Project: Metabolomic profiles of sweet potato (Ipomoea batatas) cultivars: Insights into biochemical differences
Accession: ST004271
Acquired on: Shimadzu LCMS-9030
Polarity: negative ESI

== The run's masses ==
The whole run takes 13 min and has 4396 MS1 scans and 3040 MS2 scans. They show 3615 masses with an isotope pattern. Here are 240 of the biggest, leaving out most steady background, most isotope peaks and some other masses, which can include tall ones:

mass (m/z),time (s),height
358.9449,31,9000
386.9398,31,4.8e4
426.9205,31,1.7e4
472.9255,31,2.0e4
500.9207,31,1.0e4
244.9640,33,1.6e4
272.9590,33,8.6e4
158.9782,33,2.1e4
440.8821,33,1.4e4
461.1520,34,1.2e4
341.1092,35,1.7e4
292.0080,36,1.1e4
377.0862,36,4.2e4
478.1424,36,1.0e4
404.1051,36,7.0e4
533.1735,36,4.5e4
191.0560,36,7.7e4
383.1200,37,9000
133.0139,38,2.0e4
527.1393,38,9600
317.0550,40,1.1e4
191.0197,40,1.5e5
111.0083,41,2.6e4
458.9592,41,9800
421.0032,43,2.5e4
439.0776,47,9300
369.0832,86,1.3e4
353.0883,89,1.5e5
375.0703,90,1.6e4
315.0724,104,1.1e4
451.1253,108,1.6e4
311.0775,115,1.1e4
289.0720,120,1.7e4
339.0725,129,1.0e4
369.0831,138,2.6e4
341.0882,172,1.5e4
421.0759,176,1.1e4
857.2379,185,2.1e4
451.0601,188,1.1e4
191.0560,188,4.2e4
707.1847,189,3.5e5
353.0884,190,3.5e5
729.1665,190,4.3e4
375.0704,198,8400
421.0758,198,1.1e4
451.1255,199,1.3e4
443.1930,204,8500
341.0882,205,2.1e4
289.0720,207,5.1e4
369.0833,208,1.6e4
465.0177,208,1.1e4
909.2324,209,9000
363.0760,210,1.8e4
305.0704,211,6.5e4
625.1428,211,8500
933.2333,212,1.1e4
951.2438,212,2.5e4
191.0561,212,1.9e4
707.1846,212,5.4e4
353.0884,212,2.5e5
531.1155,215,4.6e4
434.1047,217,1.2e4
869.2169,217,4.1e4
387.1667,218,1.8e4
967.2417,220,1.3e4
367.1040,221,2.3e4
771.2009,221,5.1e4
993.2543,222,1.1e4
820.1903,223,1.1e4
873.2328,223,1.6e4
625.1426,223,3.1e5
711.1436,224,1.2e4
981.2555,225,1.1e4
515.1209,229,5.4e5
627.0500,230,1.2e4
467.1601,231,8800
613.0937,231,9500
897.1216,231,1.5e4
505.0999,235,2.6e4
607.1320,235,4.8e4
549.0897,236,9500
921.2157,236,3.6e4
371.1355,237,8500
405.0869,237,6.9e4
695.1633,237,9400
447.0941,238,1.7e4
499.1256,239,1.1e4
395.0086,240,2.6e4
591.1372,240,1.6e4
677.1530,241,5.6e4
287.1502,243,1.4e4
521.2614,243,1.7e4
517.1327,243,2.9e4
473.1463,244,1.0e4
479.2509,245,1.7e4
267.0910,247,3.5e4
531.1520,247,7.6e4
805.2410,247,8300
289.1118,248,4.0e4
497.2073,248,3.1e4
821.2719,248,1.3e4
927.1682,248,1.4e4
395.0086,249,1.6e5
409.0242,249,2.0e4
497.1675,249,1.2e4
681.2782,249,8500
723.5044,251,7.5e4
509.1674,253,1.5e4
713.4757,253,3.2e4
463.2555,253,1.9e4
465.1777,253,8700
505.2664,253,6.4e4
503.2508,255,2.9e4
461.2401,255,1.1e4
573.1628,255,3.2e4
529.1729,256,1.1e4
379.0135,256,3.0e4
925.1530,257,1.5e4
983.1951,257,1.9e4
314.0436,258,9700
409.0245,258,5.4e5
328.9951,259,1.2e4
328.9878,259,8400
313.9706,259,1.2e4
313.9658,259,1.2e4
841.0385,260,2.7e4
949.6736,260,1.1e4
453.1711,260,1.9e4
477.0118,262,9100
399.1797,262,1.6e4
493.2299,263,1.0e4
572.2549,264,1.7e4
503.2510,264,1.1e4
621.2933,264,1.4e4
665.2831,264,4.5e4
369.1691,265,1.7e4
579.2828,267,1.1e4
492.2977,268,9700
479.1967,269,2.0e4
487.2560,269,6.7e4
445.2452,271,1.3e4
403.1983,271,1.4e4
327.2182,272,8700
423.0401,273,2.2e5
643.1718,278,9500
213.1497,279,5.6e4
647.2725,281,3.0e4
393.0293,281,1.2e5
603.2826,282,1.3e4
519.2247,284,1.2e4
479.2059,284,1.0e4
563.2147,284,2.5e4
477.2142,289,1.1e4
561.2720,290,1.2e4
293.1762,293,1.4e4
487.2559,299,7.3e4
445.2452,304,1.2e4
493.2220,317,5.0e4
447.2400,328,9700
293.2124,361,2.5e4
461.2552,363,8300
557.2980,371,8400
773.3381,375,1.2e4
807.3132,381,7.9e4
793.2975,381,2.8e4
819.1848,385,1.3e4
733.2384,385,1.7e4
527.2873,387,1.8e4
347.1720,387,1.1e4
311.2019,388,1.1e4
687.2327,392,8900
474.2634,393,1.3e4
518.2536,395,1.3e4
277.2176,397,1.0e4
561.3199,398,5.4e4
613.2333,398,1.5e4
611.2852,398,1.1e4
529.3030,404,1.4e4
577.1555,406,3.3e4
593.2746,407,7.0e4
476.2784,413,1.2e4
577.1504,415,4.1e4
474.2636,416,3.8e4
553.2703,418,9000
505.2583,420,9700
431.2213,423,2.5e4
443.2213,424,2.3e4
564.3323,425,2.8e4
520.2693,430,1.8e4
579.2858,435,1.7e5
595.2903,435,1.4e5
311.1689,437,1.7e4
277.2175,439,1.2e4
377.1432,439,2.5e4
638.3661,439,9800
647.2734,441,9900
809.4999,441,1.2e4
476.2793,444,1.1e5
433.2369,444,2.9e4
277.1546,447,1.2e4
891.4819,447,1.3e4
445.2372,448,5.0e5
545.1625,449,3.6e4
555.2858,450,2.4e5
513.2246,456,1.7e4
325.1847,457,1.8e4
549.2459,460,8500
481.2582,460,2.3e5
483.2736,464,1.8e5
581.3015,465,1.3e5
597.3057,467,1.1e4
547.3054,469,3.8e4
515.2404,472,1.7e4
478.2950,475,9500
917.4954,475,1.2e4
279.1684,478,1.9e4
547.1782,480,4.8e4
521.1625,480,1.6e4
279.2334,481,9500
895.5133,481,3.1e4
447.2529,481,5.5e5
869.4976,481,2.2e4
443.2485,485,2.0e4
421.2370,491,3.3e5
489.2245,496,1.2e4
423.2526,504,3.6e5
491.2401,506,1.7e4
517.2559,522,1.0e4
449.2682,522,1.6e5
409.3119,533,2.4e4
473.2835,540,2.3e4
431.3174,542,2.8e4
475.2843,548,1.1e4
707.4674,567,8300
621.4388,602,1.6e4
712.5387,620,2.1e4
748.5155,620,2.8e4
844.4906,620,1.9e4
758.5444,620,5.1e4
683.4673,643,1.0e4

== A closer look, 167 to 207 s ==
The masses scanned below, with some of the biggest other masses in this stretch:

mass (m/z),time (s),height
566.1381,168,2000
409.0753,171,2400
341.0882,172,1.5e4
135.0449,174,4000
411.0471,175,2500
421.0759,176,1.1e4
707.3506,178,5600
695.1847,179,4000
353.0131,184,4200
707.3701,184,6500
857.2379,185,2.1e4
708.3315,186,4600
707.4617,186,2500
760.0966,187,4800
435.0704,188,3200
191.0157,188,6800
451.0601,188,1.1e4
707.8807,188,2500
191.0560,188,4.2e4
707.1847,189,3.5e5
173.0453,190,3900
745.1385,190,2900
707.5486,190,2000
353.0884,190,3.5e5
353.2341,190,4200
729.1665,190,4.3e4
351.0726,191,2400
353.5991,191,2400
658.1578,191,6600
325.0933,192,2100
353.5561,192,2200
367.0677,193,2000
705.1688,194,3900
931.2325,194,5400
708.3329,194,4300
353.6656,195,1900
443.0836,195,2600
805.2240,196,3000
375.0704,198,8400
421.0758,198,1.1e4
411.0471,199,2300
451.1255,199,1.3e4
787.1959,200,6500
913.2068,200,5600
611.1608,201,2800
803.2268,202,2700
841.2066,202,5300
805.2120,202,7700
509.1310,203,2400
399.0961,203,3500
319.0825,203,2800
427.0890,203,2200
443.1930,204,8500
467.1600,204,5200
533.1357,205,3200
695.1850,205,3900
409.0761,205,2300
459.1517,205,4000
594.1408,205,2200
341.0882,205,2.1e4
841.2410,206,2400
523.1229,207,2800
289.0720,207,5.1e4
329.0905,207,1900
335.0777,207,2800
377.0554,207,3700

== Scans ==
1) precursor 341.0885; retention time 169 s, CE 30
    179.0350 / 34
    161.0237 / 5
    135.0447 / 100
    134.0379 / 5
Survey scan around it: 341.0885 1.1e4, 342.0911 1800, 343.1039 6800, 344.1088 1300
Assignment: The ion is C15H17O9-.
Fragment ions: 135.0447: C8H7O2-; 161.0237: C9H5O3- (C6H12O6 lost); 179.0350: C9H7O4- (C6H10O5 lost)

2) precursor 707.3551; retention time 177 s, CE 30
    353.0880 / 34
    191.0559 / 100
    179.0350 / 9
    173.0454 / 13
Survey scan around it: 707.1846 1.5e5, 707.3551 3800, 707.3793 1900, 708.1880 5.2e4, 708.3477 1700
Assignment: Tentative formulas, best first: C39H51N2O10-, score 0.17. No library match. The spectrum may be mixed.

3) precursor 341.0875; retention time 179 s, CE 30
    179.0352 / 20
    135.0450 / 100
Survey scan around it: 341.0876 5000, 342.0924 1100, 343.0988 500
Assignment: [M-H]- of C15H18O9; a weak lead is Caffeic acid 3-glucoside, O=C(O)C=Cc1ccc(O)c(OC2OC(CO)C(O)C(O)C2O)c1 or something close to it.
Fragment ions: 135.0450: C8H7O2-; 179.0352: C9H7O4- (C6H10O5 lost)
Structure candidates for C15H18O9 [M-H]-, most likely first: Caffeic acid 3-glucoside, O=C(O)C=Cc1ccc(O)c(OC2OC(CO)C(O)C(O)C2O)c1, p=0.37; something else, p=0.63

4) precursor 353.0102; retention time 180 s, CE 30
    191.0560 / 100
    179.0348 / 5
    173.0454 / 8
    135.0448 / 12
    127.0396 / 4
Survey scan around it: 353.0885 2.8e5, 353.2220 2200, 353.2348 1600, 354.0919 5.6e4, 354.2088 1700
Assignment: Tentative formulas, best first: C13H11N2O6P2-, score 0.17. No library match. The spectrum may be mixed.

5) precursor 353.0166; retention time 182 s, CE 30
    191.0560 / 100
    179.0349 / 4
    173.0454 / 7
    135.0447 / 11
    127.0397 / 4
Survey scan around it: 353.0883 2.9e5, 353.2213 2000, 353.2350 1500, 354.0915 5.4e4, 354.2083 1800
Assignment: Tentative formulas, best first: C15H13O6S2-, score 0.90. The first would be C15H14O6S2 as [M-H]-. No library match. The spectrum may be mixed.

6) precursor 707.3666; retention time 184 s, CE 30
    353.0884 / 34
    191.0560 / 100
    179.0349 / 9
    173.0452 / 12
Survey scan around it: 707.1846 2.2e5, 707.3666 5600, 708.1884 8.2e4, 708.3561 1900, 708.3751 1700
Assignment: Tentative formulas, best first: C37H55O13-, score 0.76. The first would be C37H56O13 as [M-H]-. Assuming C37H55O13-: peaks explained: 353.0884 C16H17O9-, 191.0560 C7H11O6-, 179.0349 C9H7O4-, 173.0452 C7H9O5-. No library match. The spectrum may be mixed.

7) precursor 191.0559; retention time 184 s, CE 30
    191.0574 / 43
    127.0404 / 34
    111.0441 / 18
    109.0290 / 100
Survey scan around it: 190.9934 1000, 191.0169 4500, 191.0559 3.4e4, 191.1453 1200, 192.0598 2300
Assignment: The ion is C7H11O6-. May be an in-source fragment.
Fragment ions: 109.0290: C6H5O2-; 111.0441: C6H7O2- (CH4O4 lost); 127.0404: C6H7O3- (CH2O2 + H2O lost); 191.0574: precursor

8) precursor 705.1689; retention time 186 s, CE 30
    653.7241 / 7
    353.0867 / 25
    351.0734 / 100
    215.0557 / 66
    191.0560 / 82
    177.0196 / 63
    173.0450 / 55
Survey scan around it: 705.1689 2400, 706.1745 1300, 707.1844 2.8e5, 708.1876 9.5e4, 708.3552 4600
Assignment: The ion is C32H33O18-. Likely class: Organooxygen compounds.
Fragment ions: 173.0450: C7H9O5-; 177.0196: C9H5O4-; 191.0560: C7H11O6-; 215.0557: C9H11O6-; 351.0734: C16H15O9-; 353.0867: C16H17O9-

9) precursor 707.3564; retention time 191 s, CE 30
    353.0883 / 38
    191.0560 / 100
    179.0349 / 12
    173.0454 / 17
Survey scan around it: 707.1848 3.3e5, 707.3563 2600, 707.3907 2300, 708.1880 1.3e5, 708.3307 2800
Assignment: Tentative formulas, best first: C39H51N2O10-, score 0.38. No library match. The spectrum may be mixed.

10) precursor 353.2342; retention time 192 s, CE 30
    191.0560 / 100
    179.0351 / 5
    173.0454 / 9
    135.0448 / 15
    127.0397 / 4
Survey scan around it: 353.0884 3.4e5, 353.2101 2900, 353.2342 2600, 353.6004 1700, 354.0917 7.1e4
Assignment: The ion is C20H33O5-. Some main peaks are unassigned, so the spectrum may be mixed. The spectrum may be mixed.

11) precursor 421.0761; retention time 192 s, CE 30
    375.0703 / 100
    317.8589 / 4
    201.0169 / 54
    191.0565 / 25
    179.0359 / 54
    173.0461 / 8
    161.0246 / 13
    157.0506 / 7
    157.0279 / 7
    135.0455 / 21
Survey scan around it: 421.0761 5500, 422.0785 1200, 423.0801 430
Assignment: Precursor loses CH2O2 to 375.0703. Tentative formulas, best first: C13H18N4O10P-, score 0.10. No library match.

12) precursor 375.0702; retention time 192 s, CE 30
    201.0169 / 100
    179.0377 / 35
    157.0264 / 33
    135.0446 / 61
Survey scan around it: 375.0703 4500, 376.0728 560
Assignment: [M+Na-2H]- of C16H18O9, probably Chlorogenic Acid, O=C(C=Cc1ccc(O)c(O)c1)OC1CC(O)(C(=O)O)CC(O)C1O. Likely class: Cinnamic acids and derivatives. Another ion of the same compound would help confirm this.
Fragment ions: 135.0446: C8H7O2- (piece *C=Cc1ccc(O)c(O)c1); 157.0264: C8H6NaO2-; 201.0169: C9H6NaO4- (C7H10O5 lost)

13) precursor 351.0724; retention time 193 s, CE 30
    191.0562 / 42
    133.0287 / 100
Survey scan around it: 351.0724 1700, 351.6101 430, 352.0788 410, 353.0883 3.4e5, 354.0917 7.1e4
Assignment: Elutes with scan 8, which has this ion among its fragments, so it may be a piece broken off in the ion source. Going by this scan only: Likely Chlorogenoquinone (Not validated), O=C(C=CC1=CC(=O)C(=O)C=C1)OC1CC(O)(C(=O)O)CC(O)C1O or a close isomer (C16H16O9, [M-H]-).
Fragment ions: 133.0287: C8H5O2-
Structure candidates for C16H16O9 [M-H]-, most likely first: Chlorogenoquinone (Not validated), O=C(C=CC1=CC(=O)C(=O)C=C1)OC1CC(O)(C(=O)O)CC(O)C1O, p=0.44; something else, p=0.56

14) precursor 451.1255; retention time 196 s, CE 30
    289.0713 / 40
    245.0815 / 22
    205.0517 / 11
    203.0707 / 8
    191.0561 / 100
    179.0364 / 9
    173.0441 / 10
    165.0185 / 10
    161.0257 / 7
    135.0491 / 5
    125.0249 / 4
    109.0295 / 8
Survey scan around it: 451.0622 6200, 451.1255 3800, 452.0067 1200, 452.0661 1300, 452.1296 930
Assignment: C21H23O11-; most likely C21H24O11 as [M-H]-. No structure assigned. Likely class: Flavonoids. The spectrum may be mixed.
Fragment ions: 109.0295: C6H5O2-; 125.0249: C6H5O3-; 165.0185: C8H5O4-; 191.0561: C7H11O6-; 203.0707: C12H11O3-; 245.0815: C14H13O4-; 289.0713: C15H13O6- (C6H10O5 lost)
Structure candidates for C21H24O11 [M-H]-, most likely first: Catechin 7-O-glucopyranoside, OCC1OC(Oc2cc(O)c3c(c2)OC(c2ccc(O)c(O)c2)C(O)C3)C(O)C(O)C1O, p=0.22; Catechin-5-O-glucoside, OCC1OC(Oc2cc(O)cc3c2CC(O)C(c2ccc(O)c(O)c2)O3)C(O)C(O)C1O, p=0.10; Catechin 3-O-glucose, OCC1OC(OC2Cc3c(O)cc(O)cc3OC2c2ccc(O)c(O)c2)C(O)C(O)C1O, p=0.03; Catechin 3'-glucoside, OCC1OC(Oc2cc(C3Oc4cc(O)cc(O)c4CC3O)ccc2O)C(O)C(O)C1O, p=0.03; something else, p=0.62

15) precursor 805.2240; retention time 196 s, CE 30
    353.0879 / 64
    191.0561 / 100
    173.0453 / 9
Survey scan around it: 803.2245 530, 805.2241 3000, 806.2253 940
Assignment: Ion formula probably C34H43O22-. The selected precursor is its M+2 isotope peak.

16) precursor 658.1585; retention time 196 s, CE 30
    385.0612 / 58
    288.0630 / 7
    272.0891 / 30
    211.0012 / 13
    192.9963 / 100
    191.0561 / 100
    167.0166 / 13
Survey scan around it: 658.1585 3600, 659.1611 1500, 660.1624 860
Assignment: Ion formula probably C26H32N3O15S-.
Fragment ions: 167.0166: C8H7O2S-; 191.0561: C7H11O6-; 192.9963: C9H5O3S-; 272.0891: C10H14N3O6-; 288.0630: C13H10N3O5-

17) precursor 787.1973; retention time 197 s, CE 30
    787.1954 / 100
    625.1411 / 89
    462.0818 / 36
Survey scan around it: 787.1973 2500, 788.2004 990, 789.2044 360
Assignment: C33H39O22-; most likely C33H40O22 as [M-H]-. No structure assigned.
Fragment ions: 462.0818: C21H18O12-•; 625.1411: C27H29O17- (C6H10O5 lost); 787.1954: precursor
Structure candidates for C33H40O22 [M-H]-, most likely first: O=c1c(OC2OC(CO)C(O)C(O)C2OC2OC(CO)C(O)C(O)C2O)c(-c2ccc(O)c(O)c2)oc2cc(OC3OC(CO)C(O)C(O)C3O)cc(O)c12, p=0.13; 6-Hydroxykaempferol-3,6,7-triglucoside, O=c1c(OC2OC(CO)C(O)C(O)C2O)c(-c2ccc(O)cc2)oc2cc(OC3OC(CO)C(O)C(O)C3O)c(OC3OC(CO)C(O)C(O)C3O)c(O)c12, p=0.06; Herbacetin-3-sophoroside-8--glucoside, O=c1c(OC2OC(CO)C(O)C(O)C2OC2OC(CO)C(O)C(O)C2O)c(-c2ccc(O)cc2)oc2c(OC3OC(CO)C(O)C(O)C3O)c(O)cc(O)c12, p=0.04; something else, p=0.77

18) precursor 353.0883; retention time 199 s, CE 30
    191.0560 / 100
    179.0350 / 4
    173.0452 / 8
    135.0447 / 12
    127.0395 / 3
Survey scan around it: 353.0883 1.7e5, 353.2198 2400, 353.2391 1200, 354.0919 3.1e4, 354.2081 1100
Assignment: Putatively Chlorogenic Acid (C16H18O9, [M-H]-): O=C(C=Cc1ccc(O)c(O)c1)OC1CC(O)(C(=O)O)CC(O)C1O.
Fragment ions: 127.0395: C6H7O3-; 135.0447: C8H7O2- (piece *C=Cc1ccc(O)c(O)c1); 173.0452: C7H9O5- (piece *C1CC(O)(C(=O)O)CC(O)C1O); 191.0560: C7H11O6- quinate

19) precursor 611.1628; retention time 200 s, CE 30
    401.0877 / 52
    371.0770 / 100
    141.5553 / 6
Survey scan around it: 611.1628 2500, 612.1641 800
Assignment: C27H31O16-; most likely C27H32O16 as [M-H]-. No structure assigned.
Fragment ions: 371.0770: C19H15O8-; 401.0877: C20H17O9-
Structure candidates for C27H32O16 [M-H]-, most likely first: Hydroxysafflor Yellow A, O=C1C(=C(O)C=Cc2ccc(O)cc2)C(O)=C(C2OC(CO)C(O)C(O)C2O)C(=O)C1(O)C1OC(CO)C(O)C(O)C1O, p=0.05; O=C(CC(=O)c1c(O)c(C2OC(CO)C(O)C(O)C2O)c(O)c(C2OC(CO)C(O)C(O)C2O)c1O)c1ccc(O)cc1, p=0.04; O=C1CC(O)(c2ccc(O)cc2)Oc2c1c(O)c(C1OC(CO)C(O)C(O)C1O)c(O)c2C1OC(CO)C(O)C(O)C1O, p=0.04; O=C1CC(c2ccc(O)c(O)c2)Oc2c1c(O)c(C1OC(CO)C(O)C(O)C1O)c(O)c2C1OC(CO)C(O)C(O)C1O (in silico), p=0.03; something else, p=0.84

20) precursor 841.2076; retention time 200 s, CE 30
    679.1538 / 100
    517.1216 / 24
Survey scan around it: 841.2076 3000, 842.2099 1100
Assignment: C36H41O23-; most likely C36H42O23 as [M-H]-. No structure assigned.
Fragment ions: 517.1216: C21H25O15-; 679.1538: C30H31O18- (C6H10O5 lost)

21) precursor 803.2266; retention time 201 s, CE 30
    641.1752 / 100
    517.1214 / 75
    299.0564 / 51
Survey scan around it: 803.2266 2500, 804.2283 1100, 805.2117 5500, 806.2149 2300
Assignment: Ion formula probably C34H43O22-.
Fragment ions: 299.0564: C16H11O6-; 517.1214: C21H25O15-

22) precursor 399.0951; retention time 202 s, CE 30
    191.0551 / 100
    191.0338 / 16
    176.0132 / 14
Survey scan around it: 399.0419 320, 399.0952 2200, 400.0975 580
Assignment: Ion formula probably C17H19O11-.
Fragment ions: 191.0551: C7H11O6-

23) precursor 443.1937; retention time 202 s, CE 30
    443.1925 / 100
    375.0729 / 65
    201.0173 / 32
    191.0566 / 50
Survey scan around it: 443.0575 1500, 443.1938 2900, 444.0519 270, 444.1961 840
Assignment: Ion formula probably C21H31O10-. A better scan would help confirm this.

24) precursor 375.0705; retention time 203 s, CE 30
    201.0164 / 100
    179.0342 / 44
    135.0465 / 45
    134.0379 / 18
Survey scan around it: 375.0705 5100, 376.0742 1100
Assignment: [M+Na-2H]- of C16H18O9, probably Chlorogenic Acid, O=C(C=Cc1ccc(O)c(O)c1)OC1CC(O)(C(=O)O)CC(O)C1O. Likely class: Cinnamic acids and derivatives. Another ion of the same compound would help confirm this.
Fragment ions: 134.0379: C8H6O2-•; 179.0342: C9H7O4- caffeate; 201.0164: C9H6NaO4- (C7H10O5 lost)

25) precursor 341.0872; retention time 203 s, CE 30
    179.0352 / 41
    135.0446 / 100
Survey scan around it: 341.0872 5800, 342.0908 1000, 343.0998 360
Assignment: C15H17O9-; most likely C15H18O9 as [M-H]-. No structure assigned.
Fragment ions: 135.0446: C8H7O2-; 179.0352: C9H7O4- (C6H10O5 lost)
Structure candidates for C15H18O9 [M-H]-, most likely first: Glucocaffeic acid, O=C(O)C=Cc1ccc(OC2OC(CO)C(O)C(O)C2O)c(O)c1, p=0.10; Caffeic acid hexoside, O=C(C=Cc1ccc(O)c(O)c1)OC1OC(CO)C(O)C(O)C1O, p=0.10; Caffeic acid 3-glucoside, O=C(O)C=Cc1ccc(O)c(OC2OC(CO)C(O)C(O)C2O)c1, p=0.06; something else, p=0.74

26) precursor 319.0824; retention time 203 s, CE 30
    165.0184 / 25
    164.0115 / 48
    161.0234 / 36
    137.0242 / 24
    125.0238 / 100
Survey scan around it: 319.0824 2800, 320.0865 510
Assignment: Tentatively 4'-Methyl-epigallocatechin, COc1c(O)cc(C2Oc3cc(O)cc(O)c3CC2O)cc1O (C16H16O7, [M-H]-).
Fragment ions: 125.0238: C6H5O3- (C10H10O4 lost); 137.0242: C7H5O3- (C9H10O4 lost); 161.0234: C9H5O3- (C7H10O4 lost); 165.0184: C8H5O4- (C8H10O3 lost)
Structure candidates for C16H16O7 [M-H]-, most likely first: 4'-Methyl-epigallocatechin, COc1c(O)cc(C2Oc3cc(O)cc(O)c3CC2O)cc1O, p=0.51; COc1cc(C2Oc3cc(O)cc(O)c3CC2O)cc(O)c1O, p=0.05; something else, p=0.44

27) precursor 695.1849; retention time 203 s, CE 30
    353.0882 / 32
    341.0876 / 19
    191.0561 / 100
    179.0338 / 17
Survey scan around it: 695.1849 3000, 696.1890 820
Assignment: C31H35O18-; most likely C31H36O18 as [M-H]-. No structure assigned.
Fragment ions: 191.0561: C7H11O6-; 341.0876: C15H17O9-; 353.0882: C16H17O9-

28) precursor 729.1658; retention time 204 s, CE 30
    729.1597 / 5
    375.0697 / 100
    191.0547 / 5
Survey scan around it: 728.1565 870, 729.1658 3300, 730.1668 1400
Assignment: Elutes with scan 18, and the two masses fit one molecule, C16H18O9, as [M-H]- there and [2M+Na-2H]- here. That would make the ion C32H34NaO18-.
Fragment ions: 375.0697: C16H16NaO9-; 729.1597: precursor

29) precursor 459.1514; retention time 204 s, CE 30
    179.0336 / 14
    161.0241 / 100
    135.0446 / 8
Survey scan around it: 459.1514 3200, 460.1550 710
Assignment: [M-H]- of C20H28O12; a weak lead is CC(O)(CO)C(O)COC1OC(COC(=O)C=Cc2ccc(O)c(O)c2)C(O)C(O)C1O or something close to it. Likely class: Fatty Acyls.
Fragment ions: 135.0446: C8H7O2-; 161.0241: C9H5O3-

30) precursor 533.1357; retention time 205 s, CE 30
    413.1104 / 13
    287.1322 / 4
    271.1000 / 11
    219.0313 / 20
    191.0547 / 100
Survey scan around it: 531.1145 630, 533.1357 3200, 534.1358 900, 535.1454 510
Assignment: Tentative formulas, best first: C23H25N4O9S-, score 0.08. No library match.

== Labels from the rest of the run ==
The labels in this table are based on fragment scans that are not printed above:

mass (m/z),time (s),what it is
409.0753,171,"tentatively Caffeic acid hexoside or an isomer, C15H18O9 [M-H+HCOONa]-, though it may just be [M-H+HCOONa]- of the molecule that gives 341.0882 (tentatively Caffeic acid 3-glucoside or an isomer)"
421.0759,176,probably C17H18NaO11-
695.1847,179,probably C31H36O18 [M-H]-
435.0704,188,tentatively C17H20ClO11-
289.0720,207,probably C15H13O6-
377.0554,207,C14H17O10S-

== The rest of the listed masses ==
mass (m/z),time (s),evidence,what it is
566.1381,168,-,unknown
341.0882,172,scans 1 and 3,"tentatively Caffeic acid 3-glucoside or an isomer, C15H18O9 [M-H]-"
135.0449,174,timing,probably an in-source fragment of the molecule that gives 341.0882 (tentatively Caffeic acid 3-glucoside or an isomer)
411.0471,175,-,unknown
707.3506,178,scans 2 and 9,unknown
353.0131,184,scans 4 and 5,unknown
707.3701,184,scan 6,unknown
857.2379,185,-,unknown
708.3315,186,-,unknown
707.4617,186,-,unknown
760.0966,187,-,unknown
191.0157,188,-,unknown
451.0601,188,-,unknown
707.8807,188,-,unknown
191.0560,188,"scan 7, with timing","C7H11O6-, probably an in-source fragment of the molecule that gives 353.0884 (putatively Chlorogenic Acid)"
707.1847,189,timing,probably [2M-H]- of the molecule that gives 353.0884 (putatively Chlorogenic Acid)
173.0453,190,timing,probably an in-source fragment of the molecule that gives 705.1688 (C32H33O18-)
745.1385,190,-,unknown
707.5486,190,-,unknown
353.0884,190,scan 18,"putatively Chlorogenic Acid, C16H18O9 [M-H]-"
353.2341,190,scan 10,probably C20H33O5- (the spectrum may be mixed)
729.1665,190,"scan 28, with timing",probably [2M+Na-2H]- of the molecule that gives 353.0884 (putatively Chlorogenic Acid)
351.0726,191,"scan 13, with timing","likely Chlorogenoquinone (Not validated) or an isomer, C16H16O9 [M-H]-, though it may just be an in-source fragment of the molecule that gives 705.1688 (C32H33O18-)"
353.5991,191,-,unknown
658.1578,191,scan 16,tentatively C26H32N3O15S-
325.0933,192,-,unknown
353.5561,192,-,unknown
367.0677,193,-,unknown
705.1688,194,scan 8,C32H33O18-
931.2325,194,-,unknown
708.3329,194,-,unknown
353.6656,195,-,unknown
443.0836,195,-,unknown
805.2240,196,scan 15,perhaps an isotope peak of C34H43O22-
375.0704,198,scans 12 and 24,"likely Chlorogenic Acid, C16H18O9 [M+Na-2H]-"
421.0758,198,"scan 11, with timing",probably [M-H+HCOONa]- of the molecule that gives 375.0704 (likely Chlorogenic Acid)
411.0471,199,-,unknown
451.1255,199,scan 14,probably C21H24O11 [M-H]- (the spectrum may be mixed)
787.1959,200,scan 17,probably C33H40O22 [M-H]-
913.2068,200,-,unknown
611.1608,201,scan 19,probably C27H32O16 [M-H]-
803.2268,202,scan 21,tentatively C34H43O22-
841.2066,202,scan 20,probably C36H42O23 [M-H]-
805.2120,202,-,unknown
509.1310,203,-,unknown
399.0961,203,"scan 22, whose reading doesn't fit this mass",unknown
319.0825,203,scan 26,"tentatively 4'-Methyl-epigallocatechin, C16H16O7 [M-H]-"
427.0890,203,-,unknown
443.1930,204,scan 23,tentatively C21H31O10-
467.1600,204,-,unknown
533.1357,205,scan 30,unknown
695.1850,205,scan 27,probably C31H36O18 [M-H]-
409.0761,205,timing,probably [M-H+HCOONa]- of the molecule that gives 341.0882 (C15H18O9)
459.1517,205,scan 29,"tentatively CC(O)(CO)C(O)COC1OC(COC(=O)C=Cc2ccc(O)c(O)c2)C(O)C(O)C1O or an isomer, C20H28O12 [M-H]-"
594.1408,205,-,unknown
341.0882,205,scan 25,probably C15H18O9 [M-H]-
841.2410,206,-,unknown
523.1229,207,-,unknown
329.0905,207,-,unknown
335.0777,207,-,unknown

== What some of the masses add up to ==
- At 172 s, 2 masses probably come from one molecule, tentatively Caffeic acid 3-glucoside or an isomer (C15H18O9): 341.0882 [M-H]- and 135.0449 fragment.
- At 190 s, 4 masses probably come from one molecule, putatively Chlorogenic Acid (C16H18O9): 353.0884 [M-H]-, 707.1847 [2M-H]-, 729.1665 [2M+Na-2H]- and 191.0560 fragment.
- At 198 s, 2 masses probably come from one molecule, likely Chlorogenic Acid (C16H18O9): 375.0704 [M+Na-2H]- and 421.0758 [M-H+HCOONa]-.
- At 205 s, 2 masses probably come from one molecule, C15H18O9: 341.0882 [M-H]- and 409.0761 [M-H+HCOONa]-.